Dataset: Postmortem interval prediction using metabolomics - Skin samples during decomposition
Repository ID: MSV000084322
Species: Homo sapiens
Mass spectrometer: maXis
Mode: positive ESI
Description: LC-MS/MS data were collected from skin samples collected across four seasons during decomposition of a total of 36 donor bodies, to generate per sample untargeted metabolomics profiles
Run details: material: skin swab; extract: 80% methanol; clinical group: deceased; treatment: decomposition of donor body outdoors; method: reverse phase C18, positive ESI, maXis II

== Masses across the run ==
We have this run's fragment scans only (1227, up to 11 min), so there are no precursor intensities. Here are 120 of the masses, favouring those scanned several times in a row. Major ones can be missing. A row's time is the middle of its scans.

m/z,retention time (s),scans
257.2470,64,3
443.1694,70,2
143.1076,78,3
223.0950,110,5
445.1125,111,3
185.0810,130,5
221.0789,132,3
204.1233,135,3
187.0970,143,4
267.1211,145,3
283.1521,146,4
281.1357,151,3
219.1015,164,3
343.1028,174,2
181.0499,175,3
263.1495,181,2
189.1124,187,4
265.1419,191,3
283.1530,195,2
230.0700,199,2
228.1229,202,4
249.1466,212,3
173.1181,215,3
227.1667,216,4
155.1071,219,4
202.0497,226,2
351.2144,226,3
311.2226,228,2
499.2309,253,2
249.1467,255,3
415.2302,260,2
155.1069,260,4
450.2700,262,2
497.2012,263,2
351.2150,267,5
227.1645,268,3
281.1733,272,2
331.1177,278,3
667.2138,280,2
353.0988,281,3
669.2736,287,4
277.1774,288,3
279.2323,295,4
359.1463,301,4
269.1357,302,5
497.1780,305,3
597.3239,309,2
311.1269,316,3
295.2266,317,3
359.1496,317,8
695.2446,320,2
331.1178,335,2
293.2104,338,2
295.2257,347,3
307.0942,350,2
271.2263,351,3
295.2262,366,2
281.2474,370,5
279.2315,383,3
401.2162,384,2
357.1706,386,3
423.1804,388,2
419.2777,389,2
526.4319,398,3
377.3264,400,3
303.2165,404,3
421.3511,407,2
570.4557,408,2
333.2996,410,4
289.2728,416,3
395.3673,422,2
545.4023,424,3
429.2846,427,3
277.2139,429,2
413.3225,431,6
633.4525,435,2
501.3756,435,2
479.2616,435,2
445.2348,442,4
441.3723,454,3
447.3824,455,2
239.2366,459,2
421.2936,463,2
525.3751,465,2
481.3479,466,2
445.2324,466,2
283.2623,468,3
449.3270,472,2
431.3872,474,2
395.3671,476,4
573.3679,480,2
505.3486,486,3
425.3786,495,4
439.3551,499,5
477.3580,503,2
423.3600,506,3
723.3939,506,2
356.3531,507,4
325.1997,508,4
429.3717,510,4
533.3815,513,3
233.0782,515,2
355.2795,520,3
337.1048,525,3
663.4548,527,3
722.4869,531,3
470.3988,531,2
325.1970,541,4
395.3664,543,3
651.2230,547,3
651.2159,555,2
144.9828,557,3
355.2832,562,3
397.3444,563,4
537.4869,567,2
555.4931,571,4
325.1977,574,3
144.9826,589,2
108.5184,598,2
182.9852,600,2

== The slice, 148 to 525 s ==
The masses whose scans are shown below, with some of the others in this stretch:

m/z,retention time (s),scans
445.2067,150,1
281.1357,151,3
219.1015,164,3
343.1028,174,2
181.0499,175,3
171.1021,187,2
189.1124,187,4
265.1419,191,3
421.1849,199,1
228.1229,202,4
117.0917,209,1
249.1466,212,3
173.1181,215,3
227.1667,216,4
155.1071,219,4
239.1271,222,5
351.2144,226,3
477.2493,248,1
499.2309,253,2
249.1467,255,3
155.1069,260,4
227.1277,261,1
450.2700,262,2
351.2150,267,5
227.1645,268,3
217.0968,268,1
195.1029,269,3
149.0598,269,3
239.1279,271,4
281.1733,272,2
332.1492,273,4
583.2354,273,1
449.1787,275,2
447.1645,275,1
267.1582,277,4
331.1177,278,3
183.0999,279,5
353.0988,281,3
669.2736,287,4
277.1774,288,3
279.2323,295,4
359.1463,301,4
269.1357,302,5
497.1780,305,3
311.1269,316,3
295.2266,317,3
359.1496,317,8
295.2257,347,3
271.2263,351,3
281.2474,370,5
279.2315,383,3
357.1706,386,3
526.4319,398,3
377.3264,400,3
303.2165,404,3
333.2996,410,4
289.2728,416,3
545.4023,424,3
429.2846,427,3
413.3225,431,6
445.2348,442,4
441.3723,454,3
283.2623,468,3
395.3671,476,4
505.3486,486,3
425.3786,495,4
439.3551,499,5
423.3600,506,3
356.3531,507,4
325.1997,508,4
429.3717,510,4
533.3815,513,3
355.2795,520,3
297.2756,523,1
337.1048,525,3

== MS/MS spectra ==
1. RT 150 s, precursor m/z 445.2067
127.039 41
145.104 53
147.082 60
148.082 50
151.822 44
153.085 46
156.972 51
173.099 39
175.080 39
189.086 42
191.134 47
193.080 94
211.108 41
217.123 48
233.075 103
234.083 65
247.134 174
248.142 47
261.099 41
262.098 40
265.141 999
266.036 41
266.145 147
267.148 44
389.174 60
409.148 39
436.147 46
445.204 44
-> C21H33O10+; most likely C21H32O10 as [M+H]+. No structure assigned. (p = 0.96).
Ranked candidates for C21H32O10 [M+H]+:
dihydrophaseic acid 4-O-glucoside, CC(C=CC1(O)C2(C)COC1(C)CC(OC1OC(CO)C(O)C(O)C1O)C2)=CC(=O)O (0.43)
none of these (0.57)
Peak assignments:
127.039 C6H7O3+
147.082 C10H11O+
217.123 C14H17O2+
247.134 C15H19O3+
261.099 C11H17O7+
265.141 C15H21O4+
445.204 precursor

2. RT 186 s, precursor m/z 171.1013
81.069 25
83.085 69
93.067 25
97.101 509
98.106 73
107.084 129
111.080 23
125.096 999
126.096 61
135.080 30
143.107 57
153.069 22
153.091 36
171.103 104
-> Ion formula C9H15O3+; adduct and structure open. (p = 0.98).
Peak assignments:
83.085 C6H11+ loss of C3H4O3
97.101 C7H13+ loss of C2H2O3
107.084 C8H11+ loss of CH2O2 + H2O
125.096 C8H13O+ loss of CH2O2
143.107 C8H15O2+ loss of CO
171.103 precursor

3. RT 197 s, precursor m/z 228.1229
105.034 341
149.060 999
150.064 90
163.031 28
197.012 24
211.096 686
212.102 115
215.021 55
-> Likely 2-(2-Hydroxyethoxy)ethyl benzoate, O=C(OCCOCCO)c1ccccc1 (C11H14O4, [M+NH4]+). (p = 0.80). Likely class: Benzene and substituted derivatives.
Ranked candidates for C11H14O4 [M+NH4]+:
2-(2-Hydroxyethoxy)ethyl benzoate, O=C(OCCOCCO)c1ccccc1 (0.80)
none of these (0.20)
Peak assignments:
105.034 C7H5O+ benzoyl
149.060 C9H9O2+ (*CCOC(=O)c1ccccc1)
211.096 C11H15O4+ loss of NH3

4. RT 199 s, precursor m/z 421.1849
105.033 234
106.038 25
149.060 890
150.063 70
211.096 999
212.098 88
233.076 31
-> Elutes with scan 3, and together they fit one molecule, C11H14O4, as [M+NH4]+ there and [2M+H]+ here. So this ion is probably C22H29O8+.
Peak assignments:
105.033 C7H5O+
149.060 C9H9O2+
211.096 C11H15O4+

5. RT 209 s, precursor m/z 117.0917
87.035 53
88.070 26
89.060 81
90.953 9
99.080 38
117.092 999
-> C6H13O2+; most likely C6H12O2 as [M+H]+. No structure assigned. (p = 0.96).
Ranked candidates for C6H12O2 [M+H]+:
2-Methylvaleric Acid, CCCC(C)C(=O)O (0.14)
hexanoate, CCCCCC(=O)O (0.08)
CCC(C)CC(=O)O (0.08)
2,2-dimethylbutyric acid, CCC(C)(C)C(=O)O (0.07)
4-Methylvaleric acid, CC(C)CCC(=O)O (0.07)
none of these (0.56)
Peak assignments:
89.060 C4H9O2+ loss of C2H4
99.080 C6H11O+ loss of H2O
117.092 precursor

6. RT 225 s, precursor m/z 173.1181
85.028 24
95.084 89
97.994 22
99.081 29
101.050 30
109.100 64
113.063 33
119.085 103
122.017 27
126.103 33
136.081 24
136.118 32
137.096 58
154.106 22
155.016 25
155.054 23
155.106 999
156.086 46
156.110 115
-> C9H17O3+; most likely C9H16O3 as [M+H]+. No structure assigned. (p = 0.95).
Ranked candidates for C9H16O3 [M+H]+:
4-oxononanoic acid, CCCCCC(=O)CCC(=O)O (0.20)
6-(2-hydroxybutyl)oxan-2-one, CCC(O)CC1CCCC(=O)O1 (0.06)
none of these (0.74)
Peak assignments:
95.084 C7H11+ loss of C2H6O3
109.100 C8H13+ loss of CH2O2 + H2O
119.085 C9H11+ loss of 3 H2O
137.096 C9H13O+ loss of 2 H2O
155.106 C9H15O2+ loss of H2O

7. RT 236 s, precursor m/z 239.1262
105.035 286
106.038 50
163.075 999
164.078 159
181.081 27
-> C13H19O4+; most likely C13H18O4 as [M+H]+. No structure assigned. (p = 1.00). Likely class: Benzene and substituted derivatives.
Peak assignments:
105.035 C7H5O+
163.075 C10H11O2+ loss of C3H8O2

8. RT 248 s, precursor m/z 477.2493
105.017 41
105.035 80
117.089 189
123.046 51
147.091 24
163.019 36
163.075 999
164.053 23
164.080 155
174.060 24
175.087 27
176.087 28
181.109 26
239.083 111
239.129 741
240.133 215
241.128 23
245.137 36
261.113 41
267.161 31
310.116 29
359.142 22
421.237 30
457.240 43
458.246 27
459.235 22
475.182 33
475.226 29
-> Ion formula C26H37O8+; adduct and structure open. (p = 0.99).
Peak assignments:
105.017 C3H5O4+
117.089 C6H13O2+
123.046 C7H7O2+
163.075 C10H11O2+
239.083 C19H11+
239.129 C13H19O4+
261.113 C15H17O4+

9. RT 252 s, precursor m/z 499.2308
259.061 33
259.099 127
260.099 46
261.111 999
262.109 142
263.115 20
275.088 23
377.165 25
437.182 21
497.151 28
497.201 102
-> Ion formula C26H36NaO8+; adduct and structure open. (p = 0.94).
Peak assignments:
259.099 C15H15O4+

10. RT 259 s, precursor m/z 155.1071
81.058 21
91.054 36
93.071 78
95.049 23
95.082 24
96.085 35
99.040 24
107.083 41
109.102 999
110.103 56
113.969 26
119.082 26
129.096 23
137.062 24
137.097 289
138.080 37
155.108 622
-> C9H15O2+; most likely C9H14O2 as [M+H]+. No structure assigned. (p = 0.97).
Ranked candidates for C9H14O2 [M+H]+:
2-nonen-4-olide, CCCCCC1C=CC(=O)O1 (0.43)
2-butan-2-yl-2,3-dihydropyran-6-one, CCC(C)C1CC=CC(=O)O1 (0.05)
2-butyl-3-methyl-2H-furan-5-one, CCCCC1OC(=O)C=C1C (0.03)
none of these (0.49)
Peak assignments:
93.071 C7H9+ loss of C2H6O2
109.102 C8H13+ loss of CH2O2
137.097 C9H13O+ loss of H2O
155.108 precursor

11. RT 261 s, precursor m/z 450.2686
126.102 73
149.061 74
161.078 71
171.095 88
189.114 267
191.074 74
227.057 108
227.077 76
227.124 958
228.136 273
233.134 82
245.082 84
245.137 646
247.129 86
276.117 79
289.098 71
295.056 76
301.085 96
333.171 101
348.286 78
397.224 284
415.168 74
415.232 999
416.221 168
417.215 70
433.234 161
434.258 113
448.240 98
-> Ion formula probably C21H40NO9+.
Peak assignments:
149.061 C9H9O2+
189.114 C9H17O4+
227.077 C7H15O8+
233.134 C18H17+
245.082 C14H13O4+
245.137 C12H21O5+
333.171 C19H25O5+
397.224 C21H33O7+ loss of 2 H2O + NH3
415.232 C21H35O8+ loss of H2O + NH3

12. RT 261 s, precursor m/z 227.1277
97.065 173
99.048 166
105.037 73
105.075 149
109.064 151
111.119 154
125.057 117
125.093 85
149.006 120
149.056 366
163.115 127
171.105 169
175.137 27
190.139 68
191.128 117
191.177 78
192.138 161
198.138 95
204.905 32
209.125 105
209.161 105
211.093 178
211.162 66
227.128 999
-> Ion formula probably C12H19O4+. This scan alone may not settle the call.

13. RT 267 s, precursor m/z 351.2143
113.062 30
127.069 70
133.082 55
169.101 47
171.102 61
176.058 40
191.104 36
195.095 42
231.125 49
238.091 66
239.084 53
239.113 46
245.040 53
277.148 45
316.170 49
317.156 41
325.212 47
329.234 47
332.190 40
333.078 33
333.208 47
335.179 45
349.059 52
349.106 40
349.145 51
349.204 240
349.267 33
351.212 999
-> Candidate ion formulas, none certain: C20H31O5+, score 0.09. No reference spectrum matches.

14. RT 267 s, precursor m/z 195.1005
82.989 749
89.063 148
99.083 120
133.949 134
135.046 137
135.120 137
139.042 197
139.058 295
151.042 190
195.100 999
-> Ion formula probably C11H15O3+. This scan alone may not settle the call. Some main peaks are unassigned, so the spectrum may be mixed.

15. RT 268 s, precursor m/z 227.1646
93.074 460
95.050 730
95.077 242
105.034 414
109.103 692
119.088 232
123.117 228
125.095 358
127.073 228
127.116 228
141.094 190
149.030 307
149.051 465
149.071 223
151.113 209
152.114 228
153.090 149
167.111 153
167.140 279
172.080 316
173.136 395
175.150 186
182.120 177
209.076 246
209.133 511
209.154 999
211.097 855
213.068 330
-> Ion formula probably C13H23O3+. Some main peaks are unassigned, so the spectrum may be mixed.

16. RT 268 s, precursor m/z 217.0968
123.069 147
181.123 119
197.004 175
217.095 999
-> Ion formula probably C8H19NaO3P+. This ion alone may not settle the call.

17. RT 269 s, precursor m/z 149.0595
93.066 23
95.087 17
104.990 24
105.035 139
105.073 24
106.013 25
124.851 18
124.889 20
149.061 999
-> C9H9O2+; most likely C9H8O2 as [M+H]+. No structure assigned.

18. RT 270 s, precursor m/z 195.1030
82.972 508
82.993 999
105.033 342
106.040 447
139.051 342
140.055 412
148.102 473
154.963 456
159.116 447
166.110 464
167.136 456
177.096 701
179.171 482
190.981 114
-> Ion formula probably C11H15O3+. This scan alone may not settle the call.

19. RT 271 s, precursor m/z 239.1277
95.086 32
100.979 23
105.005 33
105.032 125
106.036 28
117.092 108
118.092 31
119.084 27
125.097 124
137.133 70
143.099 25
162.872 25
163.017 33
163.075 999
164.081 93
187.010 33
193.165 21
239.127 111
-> C13H19O4+; most likely C13H18O4 as [M+H]+. No structure assigned. (p = 0.96). Likely class: Benzene and substituted derivatives.
Peak assignments:
105.032 C7H5O+
117.092 C6H13O2+
125.097 C8H13O+
137.133 C10H17+
163.075 C10H11O2+ loss of C3H8O2
239.127 precursor

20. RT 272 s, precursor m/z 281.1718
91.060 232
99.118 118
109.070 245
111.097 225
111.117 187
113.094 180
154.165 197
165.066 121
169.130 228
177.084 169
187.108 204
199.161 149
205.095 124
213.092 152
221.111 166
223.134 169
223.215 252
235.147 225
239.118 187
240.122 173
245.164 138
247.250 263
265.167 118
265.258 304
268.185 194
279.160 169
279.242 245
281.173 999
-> By mass alone: 111.117 C8H15+, 99.118 C7H15+. No formula scored well. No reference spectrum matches.

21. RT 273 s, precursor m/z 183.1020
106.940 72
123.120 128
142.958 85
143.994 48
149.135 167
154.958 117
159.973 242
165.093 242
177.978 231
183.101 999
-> Ion formula probably C10H15O3+. This scan alone may not settle the call.

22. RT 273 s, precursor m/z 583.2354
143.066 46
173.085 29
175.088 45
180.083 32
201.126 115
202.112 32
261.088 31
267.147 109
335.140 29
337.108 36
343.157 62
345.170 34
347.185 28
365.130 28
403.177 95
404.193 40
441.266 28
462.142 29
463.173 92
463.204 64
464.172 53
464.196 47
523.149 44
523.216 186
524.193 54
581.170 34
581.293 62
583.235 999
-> Neutral losses: C2H4O2 to 523.216, C6H12O6 to 403.177. No formula scored well. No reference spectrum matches.

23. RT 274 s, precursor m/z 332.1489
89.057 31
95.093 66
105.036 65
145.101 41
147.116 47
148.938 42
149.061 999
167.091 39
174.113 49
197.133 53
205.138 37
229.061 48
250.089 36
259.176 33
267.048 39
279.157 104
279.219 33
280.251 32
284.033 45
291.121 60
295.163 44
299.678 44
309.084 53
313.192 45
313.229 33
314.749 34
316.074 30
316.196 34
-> Ion formula C18H22NO5+; adduct and structure open. This scan alone may not settle the call. (p = 0.96).
Peak assignments:
145.101 C11H13+
147.116 C11H15+
149.061 C9H9O2+
174.113 C8H16NO3+
197.133 C15H17+
291.121 C16H19O5+ loss of C2H3N

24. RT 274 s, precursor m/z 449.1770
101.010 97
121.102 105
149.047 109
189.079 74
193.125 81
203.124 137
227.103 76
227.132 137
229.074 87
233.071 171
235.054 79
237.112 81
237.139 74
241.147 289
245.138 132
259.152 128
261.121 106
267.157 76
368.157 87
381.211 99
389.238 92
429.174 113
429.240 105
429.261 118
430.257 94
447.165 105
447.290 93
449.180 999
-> Neutral losses: HF to 429.174. By mass alone: 121.102 C9H13+. No formula scored well. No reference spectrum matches.

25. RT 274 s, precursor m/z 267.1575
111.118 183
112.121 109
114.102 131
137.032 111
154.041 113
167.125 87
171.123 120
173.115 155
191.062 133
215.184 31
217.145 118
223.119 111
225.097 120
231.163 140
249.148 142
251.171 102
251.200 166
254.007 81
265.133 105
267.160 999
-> Ion formula probably C15H23O4+. This scan alone may not settle the call.

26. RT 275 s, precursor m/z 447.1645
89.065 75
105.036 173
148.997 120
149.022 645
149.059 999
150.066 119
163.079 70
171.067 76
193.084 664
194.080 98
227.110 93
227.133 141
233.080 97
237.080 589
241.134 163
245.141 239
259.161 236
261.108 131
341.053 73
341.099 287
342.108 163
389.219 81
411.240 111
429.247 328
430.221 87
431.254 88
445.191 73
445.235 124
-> C23H27O9+; most likely C23H26O9 as [M+H]+. No structure assigned. (p = 0.88). Likely class: Benzene and substituted derivatives. This scan alone may not settle the call.
Ranked candidates for C23H26O9 [M+H]+:
O=C(OCCOCCOC(=O)c1ccccc1C(=O)OCCOCCO)c1ccccc1 (in silico) (0.20)
none of these (0.80)
Peak assignments:
149.022 C8H5O3+
149.059 C9H9O2+
171.067 C8H11O4+
193.084 C11H13O3+
233.080 C13H13O4+
245.141 C12H21O5+
341.099 C19H17O6+

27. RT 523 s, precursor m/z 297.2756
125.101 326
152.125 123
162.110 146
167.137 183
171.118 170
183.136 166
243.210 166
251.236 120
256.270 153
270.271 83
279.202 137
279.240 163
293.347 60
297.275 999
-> Ion formula probably C19H37O2+. This scan alone may not settle the call. Some main peaks are unassigned, so the spectrum may be mixed.

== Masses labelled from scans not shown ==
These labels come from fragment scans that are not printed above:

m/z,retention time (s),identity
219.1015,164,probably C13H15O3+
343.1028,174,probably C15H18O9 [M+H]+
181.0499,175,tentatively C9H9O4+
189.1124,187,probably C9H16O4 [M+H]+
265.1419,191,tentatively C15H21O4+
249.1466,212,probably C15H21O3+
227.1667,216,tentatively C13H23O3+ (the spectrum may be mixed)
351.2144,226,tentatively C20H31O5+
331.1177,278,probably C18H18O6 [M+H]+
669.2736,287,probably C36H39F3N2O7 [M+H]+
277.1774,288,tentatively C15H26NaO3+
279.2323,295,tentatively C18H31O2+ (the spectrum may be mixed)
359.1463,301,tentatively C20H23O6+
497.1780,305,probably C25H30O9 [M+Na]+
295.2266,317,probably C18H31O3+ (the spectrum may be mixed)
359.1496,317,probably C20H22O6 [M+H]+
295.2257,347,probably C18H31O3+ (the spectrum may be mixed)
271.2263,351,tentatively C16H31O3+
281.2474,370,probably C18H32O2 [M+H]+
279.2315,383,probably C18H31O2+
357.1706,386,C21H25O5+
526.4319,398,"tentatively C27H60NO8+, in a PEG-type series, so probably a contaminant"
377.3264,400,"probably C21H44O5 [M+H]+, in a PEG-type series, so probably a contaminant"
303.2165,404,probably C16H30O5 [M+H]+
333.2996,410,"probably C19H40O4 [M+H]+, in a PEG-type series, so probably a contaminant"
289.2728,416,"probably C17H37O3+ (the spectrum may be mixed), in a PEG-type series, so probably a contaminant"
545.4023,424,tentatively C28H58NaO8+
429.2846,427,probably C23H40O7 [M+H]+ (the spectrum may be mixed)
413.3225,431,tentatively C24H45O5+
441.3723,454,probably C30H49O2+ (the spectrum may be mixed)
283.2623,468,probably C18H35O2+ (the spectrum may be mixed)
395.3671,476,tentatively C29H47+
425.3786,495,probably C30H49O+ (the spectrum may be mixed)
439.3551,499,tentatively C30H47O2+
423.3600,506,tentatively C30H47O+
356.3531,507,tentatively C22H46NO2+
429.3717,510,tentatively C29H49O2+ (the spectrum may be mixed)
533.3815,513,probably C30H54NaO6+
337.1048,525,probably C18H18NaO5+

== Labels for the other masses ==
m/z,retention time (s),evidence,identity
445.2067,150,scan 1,probably C21H32O10 [M+H]+
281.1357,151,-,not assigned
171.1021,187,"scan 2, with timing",probably [M+H-H2O]+ of the molecule that gives 189.1124 (C9H16O4)
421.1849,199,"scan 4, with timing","probably [2M+H]+ of the molecule that gives 228.1229 (likely 2-(2-Hydroxyethoxy)ethyl benzoate), usually a lab contaminant"
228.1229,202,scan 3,"likely 2-(2-Hydroxyethoxy)ethyl benzoate, C11H14O4 [M+NH4]+, usually a lab contaminant"
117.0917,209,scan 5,probably C6H12O2 [M+H]+
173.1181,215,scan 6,probably C9H16O3 [M+H]+
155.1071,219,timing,probably [M+H-H2O]+ of the molecule that gives 173.1181 (C9H16O3)
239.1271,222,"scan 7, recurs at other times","probably C13H18O4 [M+H]+ (perhaps background, or a peak's tail)"
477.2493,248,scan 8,C26H37O8+
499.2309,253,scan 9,C26H36NaO8+
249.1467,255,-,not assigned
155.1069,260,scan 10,probably C9H14O2 [M+H]+
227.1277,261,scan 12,tentatively C12H19O4+
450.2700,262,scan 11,tentatively C21H40NO9+
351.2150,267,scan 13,not assigned
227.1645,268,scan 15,tentatively C13H23O3+ (the spectrum may be mixed)
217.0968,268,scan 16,tentatively C8H19NaO3P+
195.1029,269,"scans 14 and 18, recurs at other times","tentatively C11H15O3+ (the spectrum may be mixed) (perhaps background, or a peak's tail)"
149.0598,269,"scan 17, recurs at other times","probably C9H8O2 [M+H]+ (perhaps background, or a peak's tail)"
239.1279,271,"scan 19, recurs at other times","probably C13H18O4 [M+H]+ (perhaps background, or a peak's tail)"
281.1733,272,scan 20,not assigned
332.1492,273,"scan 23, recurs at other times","probably C18H22NO5+ (perhaps background, or a peak's tail)"
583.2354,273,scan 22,not assigned
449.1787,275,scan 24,not assigned
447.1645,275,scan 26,probably C23H26O9 [M+H]+
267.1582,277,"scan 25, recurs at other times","tentatively C15H23O4+ (perhaps background, or a peak's tail)"
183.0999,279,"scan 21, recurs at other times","tentatively C10H15O3+ (perhaps background, or a peak's tail)"
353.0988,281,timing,probably [M+Na]+ of the molecule that gives 331.1177 (C18H18O6)
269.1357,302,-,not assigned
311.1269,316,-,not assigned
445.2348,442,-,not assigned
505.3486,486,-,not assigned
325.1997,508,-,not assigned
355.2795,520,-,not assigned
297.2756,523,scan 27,tentatively C19H37O2+ (the spectrum may be mixed)

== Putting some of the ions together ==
- At 187 s, 2 masses probably come from one molecule, C9H16O4: 189.1124 [M+H]+ and 171.1021 [M+H-H2O]+.
- At 202 s, 2 masses probably come from one molecule, likely 2-(2-Hydroxyethoxy)ethyl benzoate (C11H14O4), usually a lab contaminant: 228.1229 [M+NH4]+ and 421.1849 [2M+H]+.
- At 215 s, 2 masses probably come from one molecule, C9H16O3: 173.1181 [M+H]+ and 155.1071 [M+H-H2O]+.
- At 278 s, 2 masses probably come from one molecule, C18H18O6: 331.1177 [M+H]+ and 353.0988 [M+Na]+.